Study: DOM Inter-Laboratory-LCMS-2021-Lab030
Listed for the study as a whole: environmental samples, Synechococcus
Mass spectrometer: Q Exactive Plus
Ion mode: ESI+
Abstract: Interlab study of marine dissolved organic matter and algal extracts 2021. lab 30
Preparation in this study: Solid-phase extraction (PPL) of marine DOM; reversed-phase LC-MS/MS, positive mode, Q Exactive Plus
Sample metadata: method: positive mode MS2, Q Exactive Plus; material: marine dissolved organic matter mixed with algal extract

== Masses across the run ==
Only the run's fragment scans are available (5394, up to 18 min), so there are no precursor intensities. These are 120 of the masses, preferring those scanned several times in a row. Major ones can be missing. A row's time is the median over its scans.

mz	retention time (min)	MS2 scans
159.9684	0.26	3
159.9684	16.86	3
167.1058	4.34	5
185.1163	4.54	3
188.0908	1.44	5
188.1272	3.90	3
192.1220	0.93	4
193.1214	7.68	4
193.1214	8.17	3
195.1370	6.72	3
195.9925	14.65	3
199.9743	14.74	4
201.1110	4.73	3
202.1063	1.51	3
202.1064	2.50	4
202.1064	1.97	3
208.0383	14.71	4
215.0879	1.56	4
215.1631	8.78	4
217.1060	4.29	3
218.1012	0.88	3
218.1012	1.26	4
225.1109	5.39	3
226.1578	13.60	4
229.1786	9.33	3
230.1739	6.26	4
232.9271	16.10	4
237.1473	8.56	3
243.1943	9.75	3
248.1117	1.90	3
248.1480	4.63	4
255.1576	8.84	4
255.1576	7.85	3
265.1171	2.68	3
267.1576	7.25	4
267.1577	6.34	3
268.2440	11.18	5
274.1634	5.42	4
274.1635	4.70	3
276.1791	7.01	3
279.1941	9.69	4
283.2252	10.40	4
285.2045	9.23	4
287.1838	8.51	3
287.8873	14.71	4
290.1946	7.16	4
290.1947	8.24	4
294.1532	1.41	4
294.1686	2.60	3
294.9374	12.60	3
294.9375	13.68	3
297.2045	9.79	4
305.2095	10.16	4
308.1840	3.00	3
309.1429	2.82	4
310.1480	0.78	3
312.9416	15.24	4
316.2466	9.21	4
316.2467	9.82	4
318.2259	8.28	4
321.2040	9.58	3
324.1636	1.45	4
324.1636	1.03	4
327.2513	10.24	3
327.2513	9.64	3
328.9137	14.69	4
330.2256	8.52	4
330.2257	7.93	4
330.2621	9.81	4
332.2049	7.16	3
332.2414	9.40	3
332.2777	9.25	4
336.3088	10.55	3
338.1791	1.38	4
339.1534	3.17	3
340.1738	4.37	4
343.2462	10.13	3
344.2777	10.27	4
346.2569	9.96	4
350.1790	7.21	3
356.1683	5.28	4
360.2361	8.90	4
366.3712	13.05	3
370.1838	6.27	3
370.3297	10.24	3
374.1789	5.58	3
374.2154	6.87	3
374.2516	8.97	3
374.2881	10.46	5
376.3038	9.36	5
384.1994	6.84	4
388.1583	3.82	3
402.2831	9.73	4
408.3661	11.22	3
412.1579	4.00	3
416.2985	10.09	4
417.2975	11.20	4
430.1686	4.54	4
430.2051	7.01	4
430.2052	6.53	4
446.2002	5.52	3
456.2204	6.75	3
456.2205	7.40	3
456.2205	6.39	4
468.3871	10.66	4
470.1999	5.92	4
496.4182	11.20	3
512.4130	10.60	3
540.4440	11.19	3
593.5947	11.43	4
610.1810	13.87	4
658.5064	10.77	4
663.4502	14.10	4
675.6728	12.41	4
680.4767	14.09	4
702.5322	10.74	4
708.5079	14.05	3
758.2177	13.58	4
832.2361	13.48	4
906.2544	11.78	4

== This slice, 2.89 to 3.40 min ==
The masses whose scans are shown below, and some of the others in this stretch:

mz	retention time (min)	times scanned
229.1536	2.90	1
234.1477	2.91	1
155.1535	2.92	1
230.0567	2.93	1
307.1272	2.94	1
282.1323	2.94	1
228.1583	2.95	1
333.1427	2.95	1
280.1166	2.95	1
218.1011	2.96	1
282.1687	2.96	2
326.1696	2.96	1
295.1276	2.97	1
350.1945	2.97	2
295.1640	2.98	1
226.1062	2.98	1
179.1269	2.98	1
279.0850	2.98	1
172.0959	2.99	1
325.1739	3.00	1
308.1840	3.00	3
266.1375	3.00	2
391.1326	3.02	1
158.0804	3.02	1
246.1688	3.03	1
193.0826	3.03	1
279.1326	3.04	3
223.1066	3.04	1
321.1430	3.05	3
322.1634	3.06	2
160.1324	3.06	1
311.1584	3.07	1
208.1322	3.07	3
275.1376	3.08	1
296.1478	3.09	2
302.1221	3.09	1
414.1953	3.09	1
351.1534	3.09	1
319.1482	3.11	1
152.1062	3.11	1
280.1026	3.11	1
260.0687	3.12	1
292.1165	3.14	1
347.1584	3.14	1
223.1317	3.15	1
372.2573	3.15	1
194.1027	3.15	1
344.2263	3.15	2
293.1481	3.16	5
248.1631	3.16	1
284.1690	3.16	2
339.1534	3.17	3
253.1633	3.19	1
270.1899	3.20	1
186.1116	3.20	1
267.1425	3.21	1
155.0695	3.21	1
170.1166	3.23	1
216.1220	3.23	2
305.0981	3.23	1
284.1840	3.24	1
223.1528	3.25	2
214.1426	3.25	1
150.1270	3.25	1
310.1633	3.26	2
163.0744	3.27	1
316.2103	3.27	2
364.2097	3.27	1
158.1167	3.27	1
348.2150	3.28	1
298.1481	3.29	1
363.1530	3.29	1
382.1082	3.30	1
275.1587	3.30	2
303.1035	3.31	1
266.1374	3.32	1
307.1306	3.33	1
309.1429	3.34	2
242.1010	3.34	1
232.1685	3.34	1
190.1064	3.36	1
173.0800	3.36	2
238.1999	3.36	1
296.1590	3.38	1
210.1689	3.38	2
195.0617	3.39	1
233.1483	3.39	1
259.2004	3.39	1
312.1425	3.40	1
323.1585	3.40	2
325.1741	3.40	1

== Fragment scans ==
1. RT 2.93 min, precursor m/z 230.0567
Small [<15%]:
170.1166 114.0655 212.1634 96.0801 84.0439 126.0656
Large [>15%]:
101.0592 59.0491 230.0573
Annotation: Ranked ion formulas (unconfirmed): C9H13NO4P+, score 0.33. Small ions: 101.0592 C5H9O2+, 59.0491 C3H7O+.

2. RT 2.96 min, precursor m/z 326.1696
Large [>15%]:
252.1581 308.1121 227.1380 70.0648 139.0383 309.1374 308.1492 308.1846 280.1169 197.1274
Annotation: Ion formula probably C15H24N3O5+. This ion alone may not settle the call.
Assigned peaks:
- 70.0648 C4H8N+
- 139.0383 C7H7O3+
- 197.1274 C10H17N2O2+
- 227.1380 C11H19N2O3+ (C4H5NO2 lost)
- 252.1581 C14H22NO3+ (CH2N2O2 lost)
- 280.1169 C14H18NO5+ (CH6N2 lost)

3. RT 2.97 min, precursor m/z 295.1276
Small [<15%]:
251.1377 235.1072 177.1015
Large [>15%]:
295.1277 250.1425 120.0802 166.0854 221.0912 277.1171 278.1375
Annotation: Ion C14H19N2O5+, likely [M+H]+ of C14H18N2O5; structure open.
Assigned peaks:
- 120.0802 C8H10N+
- 166.0854 C9H12NO2+
- 177.1015 C10H13N2O+
- 221.0912 C11H13N2O3+ (C3H6O2 lost)
- 235.1072 C12H15N2O3+ (C2H4O2 lost)
- 251.1377 C13H19N2O3+ (CO2 lost)
- 277.1171 C14H17N2O4+ (H2O lost)
- 295.1277 C14H19N2O5+ (precursor)

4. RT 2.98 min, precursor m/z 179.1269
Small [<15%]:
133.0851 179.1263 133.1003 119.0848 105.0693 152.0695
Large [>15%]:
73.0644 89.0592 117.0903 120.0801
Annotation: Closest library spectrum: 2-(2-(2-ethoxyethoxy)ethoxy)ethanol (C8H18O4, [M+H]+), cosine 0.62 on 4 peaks; too weak to name it. Ranked ion formulas (unconfirmed): C8H19O4+, score 0.67. If right, neutral C8H18O4, [M+H]+. Assuming C8H19O4+: fragments: 133.0851 C6H13O3+, 117.0903 C6H13O2+, 89.0592 C4H9O2+, 73.0644 C4H9O+.

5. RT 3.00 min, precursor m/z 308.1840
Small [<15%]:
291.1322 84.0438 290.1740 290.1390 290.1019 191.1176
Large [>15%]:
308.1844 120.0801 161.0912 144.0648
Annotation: Ion formula probably C17H26NO4+.
Assigned peaks:
- 84.0438 C4H6NO+
- 120.0801 C8H10N+
- 144.0648 C6H10NO3+
- 290.1740 C17H24NO3+ (H2O lost)
- 308.1844 C17H26NO4+ (precursor)

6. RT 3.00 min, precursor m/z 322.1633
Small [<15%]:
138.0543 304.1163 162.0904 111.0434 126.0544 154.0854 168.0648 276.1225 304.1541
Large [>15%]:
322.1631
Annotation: Ion formula probably C17H24NO5+.
Assigned peaks:
- 111.0434 C6H7O2+
- 126.0544 C6H8NO2+
- 138.0543 C7H8NO2+
- 154.0854 C8H12NO2+
- 162.0904 C10H12NO+
- 168.0648 C8H10NO3+
- 276.1225 C15H18NO4+ (C2H6O lost)
- 322.1631 C17H24NO5+ (precursor)

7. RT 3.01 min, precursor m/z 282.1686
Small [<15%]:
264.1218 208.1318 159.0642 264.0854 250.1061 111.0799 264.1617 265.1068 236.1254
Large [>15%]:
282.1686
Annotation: Ion C15H24NO4+, likely [M+H]+ of C15H23NO4; structure open.

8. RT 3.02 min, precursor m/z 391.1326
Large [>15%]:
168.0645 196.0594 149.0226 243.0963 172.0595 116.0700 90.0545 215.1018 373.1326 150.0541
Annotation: Ranked ion formulas (unconfirmed): C15H23N2O10+, score 0.81. If right, neutral C15H22N2O10, [M+H]+. Assuming C15H23N2O10+: assigned product ions: 243.0963 C10H15N2O5+, 215.1018 C9H15N2O4+, 196.0594 C9H10NO4+, 172.0595 C7H10NO4+, 168.0645 C8H10NO3+, 150.0541 C8H8NO2+, 149.0226 C8H5O3+, 116.0700 C5H10NO2+, 90.0545 C3H8NO2+. Precursor loses C6H8O6 to 215.1018.

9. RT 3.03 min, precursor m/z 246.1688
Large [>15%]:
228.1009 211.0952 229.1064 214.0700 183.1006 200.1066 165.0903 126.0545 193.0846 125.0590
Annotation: Ion formula probably C12H24NO4+. A better scan would help confirm this.

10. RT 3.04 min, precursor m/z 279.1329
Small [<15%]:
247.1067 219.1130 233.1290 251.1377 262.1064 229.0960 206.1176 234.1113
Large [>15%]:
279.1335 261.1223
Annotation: Ion formula probably C14H19N2O4+.
Assigned peaks:
- 229.0960 C13H13N2O2+
- 234.1113 C13H16NO3+ (CH3NO lost)
- 247.1067 C13H15N2O3+ (CH4O lost)
- 251.1377 C13H19N2O3+ (CO lost)
- 261.1223 C14H17N2O3+ (H2O lost)
- 262.1064 C14H16NO4+ (NH3 lost)
- 279.1335 C14H19N2O4+ (precursor)

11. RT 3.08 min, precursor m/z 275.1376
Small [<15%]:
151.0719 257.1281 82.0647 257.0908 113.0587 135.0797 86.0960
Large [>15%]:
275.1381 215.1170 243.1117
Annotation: Ion formula probably C15H19N2O3+.
Assigned peaks:
- 82.0647 C5H8N+
- 113.0587 C6H9O2+
- 135.0797 C9H11O+
- 215.1170 C13H15N2O+ (C2H4O2 lost)
- 243.1117 C14H15N2O2+ (CH4O lost)
- 275.1381 C15H19N2O3+ (precursor)

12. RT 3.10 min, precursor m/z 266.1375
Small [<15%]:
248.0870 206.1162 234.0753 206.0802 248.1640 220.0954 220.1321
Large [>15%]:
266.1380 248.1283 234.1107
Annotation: The ion is C14H20NO4+.

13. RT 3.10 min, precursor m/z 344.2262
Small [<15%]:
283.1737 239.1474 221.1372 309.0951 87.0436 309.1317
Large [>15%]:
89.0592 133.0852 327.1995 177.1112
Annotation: Best structure, with high confidence: heptaethylene glycol, OCCOCCOCCOCCOCCOCCOCCO (C14H30O8, [M+NH4]+). Class: Organooxygen compounds.
Chance of each structure for C14H30O8 [M+NH4]+:
- heptaethylene glycol, OCCOCCOCCOCCOCCOCCOCCO (0.96)
- other (0.04)
Assigned peaks:
- 89.0592 C4H9O2+ (*CCOCCO)
- 133.0852 C6H13O3+ (*CCOCCOCCO)
- 177.1112 C8H17O4+ (*CCOCCOCCOCCO)
- 327.1995 C14H31O8+ (NH3 lost)

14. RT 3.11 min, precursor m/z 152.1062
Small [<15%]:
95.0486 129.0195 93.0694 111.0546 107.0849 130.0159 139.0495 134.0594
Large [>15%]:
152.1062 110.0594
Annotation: The ion is C9H14NO+.
Assigned peaks:
- 93.0694 C7H9+ (C2H5NO lost)
- 95.0486 C6H7O+ (C3H7N lost)
- 107.0849 C8H11+ (CH3NO lost)
- 110.0594 C6H8NO+ (C3H6 lost)
- 152.1062 C9H14NO+ (precursor)

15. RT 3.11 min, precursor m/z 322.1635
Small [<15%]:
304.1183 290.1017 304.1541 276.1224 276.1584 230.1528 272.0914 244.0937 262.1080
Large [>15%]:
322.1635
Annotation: Ion C17H24NO5+, likely [M+H]+ of C17H23NO5; structure open.

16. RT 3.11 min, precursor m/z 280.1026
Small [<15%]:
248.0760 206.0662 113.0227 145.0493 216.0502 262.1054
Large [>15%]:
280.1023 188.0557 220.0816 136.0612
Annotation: Ion C11H14N5O4+, likely [M+H]+ of C11H13N5O4; structure open.
Chance of each structure for C11H13N5O4 [M+H]+:
- COC(=O)CC(Nc1ncnc2nc[nH]c12)C(=O)OC (in silico) (0.17)
- other (0.83)
Assigned peaks:
- 113.0227 C5H5O3+
- 136.0612 C5H6N5+
- 188.0557 C8H6N5O+ (C3H8O3 lost)
- 206.0662 C8H8N5O2+ (C3H6O2 lost)
- 220.0816 C9H10N5O2+ (C2H4O2 lost)
- 248.0760 C10H10N5O3+ (CH4O lost)
- 280.1023 C11H14N5O4+ (precursor)

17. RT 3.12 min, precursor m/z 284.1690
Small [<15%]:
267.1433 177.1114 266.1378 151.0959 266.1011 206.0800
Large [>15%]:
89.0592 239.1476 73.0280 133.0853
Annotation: Ion C11H26NO7+, likely [M+NH4]+ of C11H22O7; structure open.
Assigned peaks:
- 73.0280 C3H5O2+
- 89.0592 C4H9O2+
- 133.0853 C6H13O3+
- 151.0959 C6H15O4+
- 177.1114 C8H17O4+
- 239.1476 C10H23O6+ (CH3NO lost)
- 267.1433 C11H23O7+ (NH3 lost)

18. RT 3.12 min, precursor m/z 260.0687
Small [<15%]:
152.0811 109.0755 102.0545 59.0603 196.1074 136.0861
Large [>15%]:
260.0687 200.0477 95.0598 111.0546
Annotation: Ion C9H14N3O4S+, likely [M+H]+ of C9H13N3O4S; structure open. Class: Carboxylic acids and derivatives.
Assigned peaks:
- 59.0603 C2H7N2+
- 95.0598 C5H7N2+
- 102.0545 C4H8NO2+
- 109.0755 C6H9N2+
- 111.0546 C5H7N2O+
- 136.0861 C7H10N3+
- 152.0811 C7H10N3O+
- 196.1074 C9H14N3O2+ (O2S lost)
- 200.0477 C7H10N3O2S+ (C2H4O2 lost)
- 260.0687 C9H14N3O4S+ (precursor)

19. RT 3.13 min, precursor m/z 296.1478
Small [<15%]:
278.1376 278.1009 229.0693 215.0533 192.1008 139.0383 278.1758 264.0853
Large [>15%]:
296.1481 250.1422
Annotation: Ion C15H22NO5+, likely [M+H]+ of C15H21NO5; structure open.
Assigned peaks:
- 139.0383 C7H7O3+
- 192.1008 C11H14NO2+
- 250.1422 C14H20NO3+ (CH2O2 lost)
- 278.1376 C15H20NO4+ (H2O lost)
- 296.1481 C15H22NO5+ (precursor)

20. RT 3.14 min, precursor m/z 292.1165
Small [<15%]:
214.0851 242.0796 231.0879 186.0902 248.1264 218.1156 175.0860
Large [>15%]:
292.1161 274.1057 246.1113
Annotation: Ion C15H18NO5+, likely [M+H]+ of C15H17NO5; structure open.
Assigned peaks:
- 186.0902 C12H12NO+
- 214.0851 C13H12NO2+ (C2H6O3 lost)
- 242.0796 C14H12NO3+
- 246.1113 C14H16NO3+ (CH2O2 lost)
- 248.1264 C14H18NO3+ (CO2 lost)
- 274.1057 C15H16NO4+ (H2O lost)
- 292.1161 C15H18NO5+ (precursor)

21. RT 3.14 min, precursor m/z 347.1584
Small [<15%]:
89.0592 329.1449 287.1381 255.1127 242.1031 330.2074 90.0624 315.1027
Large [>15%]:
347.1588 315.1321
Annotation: Ion C18H23N2O5+, likely [M+H]+ of C18H22N2O5; structure open.
Assigned peaks:
- 287.1381 C16H19N2O3+ (C2H4O2 lost)
- 315.1321 C17H19N2O4+ (CH4O lost)
- 347.1588 C18H23N2O5+ (precursor)

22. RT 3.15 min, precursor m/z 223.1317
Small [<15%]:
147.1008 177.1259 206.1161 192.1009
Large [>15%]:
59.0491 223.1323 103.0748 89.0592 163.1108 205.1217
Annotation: The ion is C13H19O3+.
Assigned peaks:
- 59.0491 C3H7O+
- 103.0748 C5H11O2+
- 147.1008 C7H15O3+ (C6H4 lost)
- 163.1108 C11H15O+ (C2H4O2 lost)
- 177.1259 C12H17O+ (CH2O2 lost)
- 205.1217 C13H17O2+ (H2O lost)
- 223.1323 C13H19O3+ (precursor)

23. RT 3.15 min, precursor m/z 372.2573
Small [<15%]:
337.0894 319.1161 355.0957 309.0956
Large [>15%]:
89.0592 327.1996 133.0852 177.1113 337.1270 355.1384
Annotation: Ion C16H38NO8+, likely [M+NH4]+ of C16H34O8; structure open. Class: Organooxygen compounds.
Chance of each structure for C16H34O8 [M+NH4]+:
- CCOCCOCCOCCOCCOCCOCCOCCO (0.20)
- other (0.80)
Assigned peaks:
- 89.0592 C4H9O2+
- 133.0852 C6H13O3+
- 177.1113 C8H17O4+
- 327.1996 C14H31O8+ (C2H7N lost)

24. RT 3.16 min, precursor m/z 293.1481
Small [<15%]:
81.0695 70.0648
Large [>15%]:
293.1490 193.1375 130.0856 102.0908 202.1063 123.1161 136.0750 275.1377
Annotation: The ion is C15H21N2O4+.
Assigned peaks:
- 70.0648 C4H8N+
- 81.0695 C6H9+
- 102.0908 C5H12NO+
- 123.1161 C9H15+
- 130.0856 C6H12NO2+
- 136.0750 C8H10NO+
- 202.1063 C9H16NO4+ (C6H5N lost)
- 275.1377 C15H19N2O3+ (H2O lost)
- 293.1490 C15H21N2O4+ (precursor)

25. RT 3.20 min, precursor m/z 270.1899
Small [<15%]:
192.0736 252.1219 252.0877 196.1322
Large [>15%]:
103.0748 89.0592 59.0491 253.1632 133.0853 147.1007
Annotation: Tentatively 2,5,8,11,14-Pentaoxahexadecan-16-ol, COCCOCCOCCOCCOCCO (C11H24O6, [M+NH4]+).
Chance of each structure for C11H24O6 [M+NH4]+:
- 2,5,8,11,14-Pentaoxahexadecan-16-ol, COCCOCCOCCOCCOCCO (0.63)
- other (0.37)
Assigned peaks:
- 59.0491 C3H7O+
- 89.0592 C4H9O2+
- 103.0748 C5H11O2+
- 133.0853 C6H13O3+
- 147.1007 C7H15O3+
- 253.1632 C11H25O6+ (NH3 lost)

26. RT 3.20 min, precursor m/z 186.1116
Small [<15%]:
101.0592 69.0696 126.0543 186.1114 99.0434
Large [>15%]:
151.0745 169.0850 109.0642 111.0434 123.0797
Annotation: Ion C9H16NO3+, likely [M+NH4]+ of C9H12O3; structure open.
Chance of each structure for C9H12O3 [M+NH4]+:
- 3-methyl-2-(3-oxobutyl)-2H-furan-5-one, CC(=O)CCC1OC(=O)C=C1C (0.21)
- other (0.79)
Assigned peaks:
- 69.0696 C5H9+
- 99.0434 C5H7O2+ (C4H9NO lost)
- 101.0592 C5H9O2+ (C4H7NO lost)
- 109.0642 C7H9O+ (C2H7NO2 lost)
- 111.0434 C6H7O2+ (C3H9NO lost)
- 123.0797 C8H11O+ (CH5NO2 lost)
- 151.0745 C9H11O2+ (H2O + NH3 lost)
- 169.0850 C9H13O3+ (NH3 lost)
- 186.1114 C9H16NO3+ (precursor)

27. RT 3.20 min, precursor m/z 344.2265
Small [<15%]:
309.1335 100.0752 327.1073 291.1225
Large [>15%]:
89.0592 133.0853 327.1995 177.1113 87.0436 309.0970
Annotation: [M+NH4]+ of C14H30O8; probably heptaethylene glycol, OCCOCCOCCOCCOCCOCCOCCO or a near isomer.
Chance of each structure for C14H30O8 [M+NH4]+:
- heptaethylene glycol, OCCOCCOCCOCCOCCOCCOCCO (0.14)
- other (0.86)
Assigned peaks:
- 87.0436 C4H7O2+
- 89.0592 C4H9O2+
- 133.0853 C6H13O3+
- 177.1113 C8H17O4+
- 327.1995 C14H31O8+ (NH3 lost)

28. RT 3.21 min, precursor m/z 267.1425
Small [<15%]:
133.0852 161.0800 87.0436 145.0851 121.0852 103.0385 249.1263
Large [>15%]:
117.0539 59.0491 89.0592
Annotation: Elutes with scan 17, and the two masses fit one molecule, C11H22O7, as [M+NH4]+ there and [M+H]+ here. The ion is then C11H23O7+.
Assigned peaks:
- 59.0491 C3H7O+
- 89.0592 C4H9O2+
- 117.0539 C5H9O3+
- 133.0852 C6H13O3+

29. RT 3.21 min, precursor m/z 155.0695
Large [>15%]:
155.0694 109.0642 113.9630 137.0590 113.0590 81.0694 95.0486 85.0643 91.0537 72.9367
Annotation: The ion is C8H11O3+. May be an in-source fragment.
Assigned peaks:
- 81.0694 C6H9+ (C2H2O3 lost)
- 85.0643 C5H9O+ (C3H2O2 lost)
- 91.0537 C7H7+ (CH2O2 + H2O lost)
- 95.0486 C6H7O+ (C2H4O2 lost)
- 109.0642 C7H9O+ (CH2O2 lost)
- 113.0590 C6H9O2+ (C2H2O lost)
- 137.0590 C8H9O2+ (H2O lost)
- 155.0694 C8H11O3+ (precursor)

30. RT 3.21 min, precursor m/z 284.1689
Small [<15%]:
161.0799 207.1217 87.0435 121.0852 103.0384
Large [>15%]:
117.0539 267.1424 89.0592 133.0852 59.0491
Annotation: Tentatively COC(=O)COCCOCCOCCOCCO (C11H22O7, [M+NH4]+). Class: Carboxylic acids and derivatives.
Chance of each structure for C11H22O7 [M+NH4]+:
- COC(=O)COCCOCCOCCOCCO (0.69)
- other (0.31)
Assigned peaks:
- 59.0491 C3H7O+
- 89.0592 C4H9O2+
- 117.0539 C5H9O3+
- 133.0852 C6H13O3+
- 267.1424 C11H23O7+ (NH3 lost)

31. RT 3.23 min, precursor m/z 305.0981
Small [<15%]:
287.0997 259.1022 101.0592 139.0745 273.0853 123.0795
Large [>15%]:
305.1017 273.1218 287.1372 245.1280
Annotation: Appears at about the same time as scan 30, and the two masses fit one molecule, C11H22O7, as [M+NH4]+ there and [M+K]+ here. That would make the ion C11H22KO7+.

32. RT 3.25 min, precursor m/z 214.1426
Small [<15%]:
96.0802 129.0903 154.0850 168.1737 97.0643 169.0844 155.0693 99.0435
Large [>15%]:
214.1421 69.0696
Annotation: The ion is C11H20NO3+.
Assigned peaks:
- 69.0696 C5H9+
- 96.0802 C6H10N+
- 97.0643 C6H9O+
- 99.0435 C5H7O2+
- 129.0903 C7H13O2+ (C4H7NO lost)
- 154.0850 C8H12NO2+ (C3H8O lost)
- 155.0693 C8H11O3+ (C3H9N lost)
- 169.0844 C9H13O3+ (C2H7N lost)
- 214.1421 C11H20NO3+ (precursor)

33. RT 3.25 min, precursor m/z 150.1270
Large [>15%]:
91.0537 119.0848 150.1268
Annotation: The ion is C10H16N+.
Assigned peaks:
- 91.0537 C7H7+ (C3H9N lost)
- 119.0848 C9H11+ (CH5N lost)
- 150.1268 C10H16N+ (precursor)

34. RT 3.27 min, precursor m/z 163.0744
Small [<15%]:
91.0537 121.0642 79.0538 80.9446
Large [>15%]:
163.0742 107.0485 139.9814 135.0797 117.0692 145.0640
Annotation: The ion is C10H11O2+.
Assigned peaks:
- 79.0538 C6H7+ (C4H4O2 lost)
- 91.0537 C7H7+ (C3H4O2 lost)
- 107.0485 C7H7O+ (C3H4O lost)
- 117.0692 C9H9+ (CH2O2 lost)
- 121.0642 C8H9O+ (C2H2O lost)
- 135.0797 C9H11O+ (CO lost)
- 145.0640 C10H9O+ (H2O lost)
- 163.0742 C10H11O2+ (precursor)

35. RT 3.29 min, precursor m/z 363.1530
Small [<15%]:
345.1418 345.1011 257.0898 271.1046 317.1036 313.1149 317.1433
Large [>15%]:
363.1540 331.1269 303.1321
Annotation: Ion C18H23N2O6+, likely [M+H]+ of C18H22N2O6; structure open.
Assigned peaks:
- 257.0898 C14H13N2O3+
- 303.1321 C16H19N2O4+ (C2H4O2 lost)
- 331.1269 C17H19N2O5+ (CH4O lost)
- 345.1418 C18H21N2O5+ (H2O lost)
- 363.1540 C18H23N2O6+ (precursor)

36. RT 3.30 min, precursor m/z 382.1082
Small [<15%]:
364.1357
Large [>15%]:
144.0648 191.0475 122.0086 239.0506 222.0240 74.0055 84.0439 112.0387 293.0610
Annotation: Ion C13H24N3O6S2+, likely [M+H]+ of C13H23N3O6S2; structure open. Class: Carboxylic acids and derivatives.
Assigned peaks:
- 74.0055 C2H4NS+
- 84.0439 C4H6NO+
- 112.0387 C5H6NO2+
- 144.0648 C6H10NO3+
- 191.0475 C6H11N2O3S+
- 222.0240 C7H12NO3S2+
- 239.0506 C7H15N2O3S2+
- 293.0610 C10H17N2O4S2+ (C3H7NO2 lost)

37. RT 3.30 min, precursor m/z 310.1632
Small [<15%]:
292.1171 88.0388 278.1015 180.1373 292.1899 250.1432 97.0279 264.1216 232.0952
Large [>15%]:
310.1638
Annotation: The ion is C16H24NO5+.
Assigned peaks:
- 88.0388 C3H6NO2+
- 97.0279 C5H5O2+
- 180.1373 C11H18NO+
- 232.0952 C13H14NO3+
- 250.1432 C14H20NO3+ (C2H4O2 lost)
- 264.1216 C14H18NO4+ (C2H6O lost)
- 310.1638 C16H24NO5+ (precursor)

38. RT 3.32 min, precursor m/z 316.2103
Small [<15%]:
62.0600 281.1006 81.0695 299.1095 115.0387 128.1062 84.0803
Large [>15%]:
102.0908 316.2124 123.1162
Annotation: Ion C16H30NO5+, likely [M+H]+ of C16H29NO5; structure open.
Assigned peaks:
- 62.0600 C2H8NO+
- 81.0695 C6H9+
- 102.0908 C5H12NO+
- 115.0387 C5H7O3+
- 123.1162 C9H15+
- 316.2124 C16H30NO5+ (precursor)

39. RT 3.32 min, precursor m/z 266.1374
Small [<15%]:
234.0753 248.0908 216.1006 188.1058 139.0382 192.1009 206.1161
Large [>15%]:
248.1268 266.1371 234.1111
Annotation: The ion is C14H20NO4+.
Assigned peaks:
- 216.1006 C13H14NO2+
- 234.1111 C13H16NO3+ (CH4O lost)
- 248.1268 C14H18NO3+ (H2O lost)
- 266.1371 C14H20NO4+ (precursor)

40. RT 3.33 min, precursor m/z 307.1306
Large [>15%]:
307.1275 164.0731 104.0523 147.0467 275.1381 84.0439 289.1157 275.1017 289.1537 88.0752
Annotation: Ion C12H23N2O5S+, likely [M+H]+ of C12H22N2O5S; structure open. Class: Carboxylic acids and derivatives.
Chance of each structure for C12H22N2O5S [M+H]+:
- COC(=O)C(N)CCC(=O)NC(CCSC)C(=O)OC (in silico) (0.21)
- other (0.79)
Assigned peaks:
- 84.0439 C4H6NO+
- 88.0752 C4H10NO+
- 104.0523 C4H10NS+
- 147.0467 C6H11O2S+
- 164.0731 C6H14NO2S+
- 307.1275 C12H23N2O5S+ (precursor)

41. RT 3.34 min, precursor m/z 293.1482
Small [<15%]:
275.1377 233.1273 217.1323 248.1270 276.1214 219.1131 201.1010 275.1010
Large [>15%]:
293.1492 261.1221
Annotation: The ion is C15H21N2O4+. A better scan would help confirm this.
Assigned peaks:
- 201.1010 C12H13N2O+ (C3H8O3 lost)
- 217.1323 C13H17N2O+ (C2H4O3 lost)
- 233.1273 C13H17N2O2+ (C2H4O2 lost)
- 248.1270 C14H18NO3+ (CH3NO lost)
- 261.1221 C14H17N2O3+ (CH4O lost)
- 275.1377 C15H19N2O3+ (H2O lost)
- 276.1214 C15H18NO4+ (NH3 lost)
- 293.1492 C15H21N2O4+ (precursor)

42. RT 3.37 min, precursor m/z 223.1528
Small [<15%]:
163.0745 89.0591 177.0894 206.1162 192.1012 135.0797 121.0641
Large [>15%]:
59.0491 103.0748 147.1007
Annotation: Tentatively Tetraglyme, COCCOCCOCCOCCOC (C10H22O5, [M+H]+). Class: Organooxygen compounds.
Chance of each structure for C10H22O5 [M+H]+:
- Tetraglyme, COCCOCCOCCOCCOC (0.62)
- other (0.38)
Assigned peaks:
- 59.0491 C3H7O+
- 89.0591 C4H9O2+
- 103.0748 C5H11O2+
- 135.0797 C9H11O+
- 147.1007 C7H15O3+ (C3H8O2 lost)

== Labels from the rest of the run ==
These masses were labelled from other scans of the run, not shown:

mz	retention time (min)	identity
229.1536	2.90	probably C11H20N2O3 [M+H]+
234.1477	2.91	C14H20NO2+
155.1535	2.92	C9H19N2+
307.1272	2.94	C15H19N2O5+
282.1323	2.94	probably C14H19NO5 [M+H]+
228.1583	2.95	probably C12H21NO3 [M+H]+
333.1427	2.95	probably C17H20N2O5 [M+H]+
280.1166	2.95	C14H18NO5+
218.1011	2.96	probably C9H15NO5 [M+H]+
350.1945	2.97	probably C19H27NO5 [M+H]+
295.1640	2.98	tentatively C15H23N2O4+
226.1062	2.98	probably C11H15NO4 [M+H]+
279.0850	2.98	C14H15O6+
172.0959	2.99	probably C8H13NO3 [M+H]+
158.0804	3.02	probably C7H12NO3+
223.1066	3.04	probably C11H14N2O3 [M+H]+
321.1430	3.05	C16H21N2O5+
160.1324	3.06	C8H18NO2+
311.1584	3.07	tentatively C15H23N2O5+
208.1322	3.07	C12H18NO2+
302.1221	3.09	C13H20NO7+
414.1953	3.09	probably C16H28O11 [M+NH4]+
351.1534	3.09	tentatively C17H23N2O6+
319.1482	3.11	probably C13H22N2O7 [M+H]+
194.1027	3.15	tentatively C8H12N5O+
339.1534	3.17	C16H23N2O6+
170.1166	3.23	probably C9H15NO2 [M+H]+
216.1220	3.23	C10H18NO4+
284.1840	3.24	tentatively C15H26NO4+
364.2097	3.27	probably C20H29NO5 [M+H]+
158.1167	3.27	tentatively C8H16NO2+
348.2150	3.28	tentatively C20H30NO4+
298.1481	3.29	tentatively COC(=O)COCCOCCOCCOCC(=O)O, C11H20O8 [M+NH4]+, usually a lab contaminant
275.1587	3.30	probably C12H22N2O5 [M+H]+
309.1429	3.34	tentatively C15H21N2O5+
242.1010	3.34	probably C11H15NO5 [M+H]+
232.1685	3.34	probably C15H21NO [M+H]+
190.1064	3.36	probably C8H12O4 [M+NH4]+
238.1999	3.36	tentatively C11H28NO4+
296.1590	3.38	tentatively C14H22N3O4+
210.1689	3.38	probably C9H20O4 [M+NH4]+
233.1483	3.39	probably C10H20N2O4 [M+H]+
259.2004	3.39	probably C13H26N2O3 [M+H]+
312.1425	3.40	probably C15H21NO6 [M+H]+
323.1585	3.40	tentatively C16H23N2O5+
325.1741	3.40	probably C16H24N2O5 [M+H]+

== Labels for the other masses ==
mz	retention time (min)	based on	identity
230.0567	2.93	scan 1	no label
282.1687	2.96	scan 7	probably C15H23NO4 [M+H]+
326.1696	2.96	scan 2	tentatively C15H24N3O5+
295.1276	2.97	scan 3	probably C14H18N2O5 [M+H]+
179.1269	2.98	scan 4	no label
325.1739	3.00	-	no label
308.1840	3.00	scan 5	tentatively C17H26NO4+
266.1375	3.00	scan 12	probably C14H20NO4+
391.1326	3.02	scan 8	no label
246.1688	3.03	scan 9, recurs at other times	tentatively C12H24NO4+ (perhaps background, or a peak's tail)
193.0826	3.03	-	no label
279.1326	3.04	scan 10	tentatively C14H19N2O4+
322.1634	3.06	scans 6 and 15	probably C17H23NO5 [M+H]+
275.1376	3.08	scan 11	tentatively C15H19N2O3+
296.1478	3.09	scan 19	probably C15H21NO5 [M+H]+
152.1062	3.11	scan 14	C9H14NO+
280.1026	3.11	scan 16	probably C11H13N5O4 [M+H]+
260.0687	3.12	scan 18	probably C9H13N3O4S [M+H]+
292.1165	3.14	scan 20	probably C15H17NO5 [M+H]+
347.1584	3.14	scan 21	probably C18H22N2O5 [M+H]+
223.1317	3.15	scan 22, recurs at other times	C13H19O3+ (perhaps background, or a peak's tail)
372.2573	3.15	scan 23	probably C16H34O8 [M+NH4]+
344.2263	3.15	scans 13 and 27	heptaethylene glycol, C14H30O8 [M+NH4]+, usually a lab contaminant
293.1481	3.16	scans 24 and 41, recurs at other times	C15H21N2O4+ (perhaps background, or a peak's tail)
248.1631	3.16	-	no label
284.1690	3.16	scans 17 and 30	tentatively COC(=O)COCCOCCOCCOCCO, C11H22O7 [M+NH4]+, usually a lab contaminant
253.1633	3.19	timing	probably [M+H]+ of the molecule that gives 270.1899 (tentatively 2,5,8,11,14-Pentaoxahexadecan-16-ol), usually a lab contaminant
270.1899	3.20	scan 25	tentatively 2,5,8,11,14-Pentaoxahexadecan-16-ol, C11H24O6 [M+NH4]+, usually a lab contaminant
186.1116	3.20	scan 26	probably C9H12O3 [M+NH4]+
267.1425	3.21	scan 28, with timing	probably [M+H]+ of the molecule that gives 284.1690 (tentatively COC(=O)COCCOCCOCCOCCO), usually a lab contaminant
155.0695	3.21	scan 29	C8H11O3+
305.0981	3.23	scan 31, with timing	probably [M+K]+ of the molecule that gives 284.1690 (tentatively COC(=O)COCCOCCOCCOCCO), usually a lab contaminant
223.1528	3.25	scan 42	tentatively Tetraglyme, C10H22O5 [M+H]+, usually a lab contaminant
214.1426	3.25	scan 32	C11H20NO3+
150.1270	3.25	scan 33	C10H16N+
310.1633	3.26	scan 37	C16H24NO5+
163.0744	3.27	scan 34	C10H11O2+
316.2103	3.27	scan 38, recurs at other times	probably C16H29NO5 [M+H]+ (perhaps background, or a peak's tail)
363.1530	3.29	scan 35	probably C18H22N2O6 [M+H]+
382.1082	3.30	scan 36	probably C13H23N3O6S2 [M+H]+
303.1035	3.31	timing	probably [M+Na]+ of the molecule that gives 298.1481 (tentatively COC(=O)COCCOCCOCCOCC(=O)O), usually a lab contaminant
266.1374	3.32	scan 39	C14H20NO4+
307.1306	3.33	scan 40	probably C12H22N2O5S [M+H]+
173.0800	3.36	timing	probably [M+H]+ of the molecule that gives 190.1064 (C8H12O4)
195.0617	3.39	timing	probably [M+Na]+ of the molecule that gives 190.1064 (C8H12O4)

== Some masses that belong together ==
- At 3.16 min, 3 masses probably come from one molecule, tentatively COC(=O)COCCOCCOCCOCCO (C11H22O7), usually a lab contaminant: 284.1690 [M+NH4]+, 267.1425 [M+H]+ and 305.0981 [M+K]+.
- At 3.20 min, 2 masses probably come from one molecule, tentatively 2,5,8,11,14-Pentaoxahexadecan-16-ol (C11H24O6), usually a lab contaminant: 270.1899 [M+NH4]+ and 253.1633 [M+H]+.
- At 3.29 min, 2 masses probably come from one molecule, tentatively COC(=O)COCCOCCOCCOCC(=O)O (C11H20O8), usually a lab contaminant: 298.1481 [M+NH4]+ and 303.1035 [M+Na]+.
- At 3.36 min, 3 masses probably come from one molecule, C8H12O4: 190.1064 [M+NH4]+, 173.0800 [M+H]+ and 195.0617 [M+Na]+.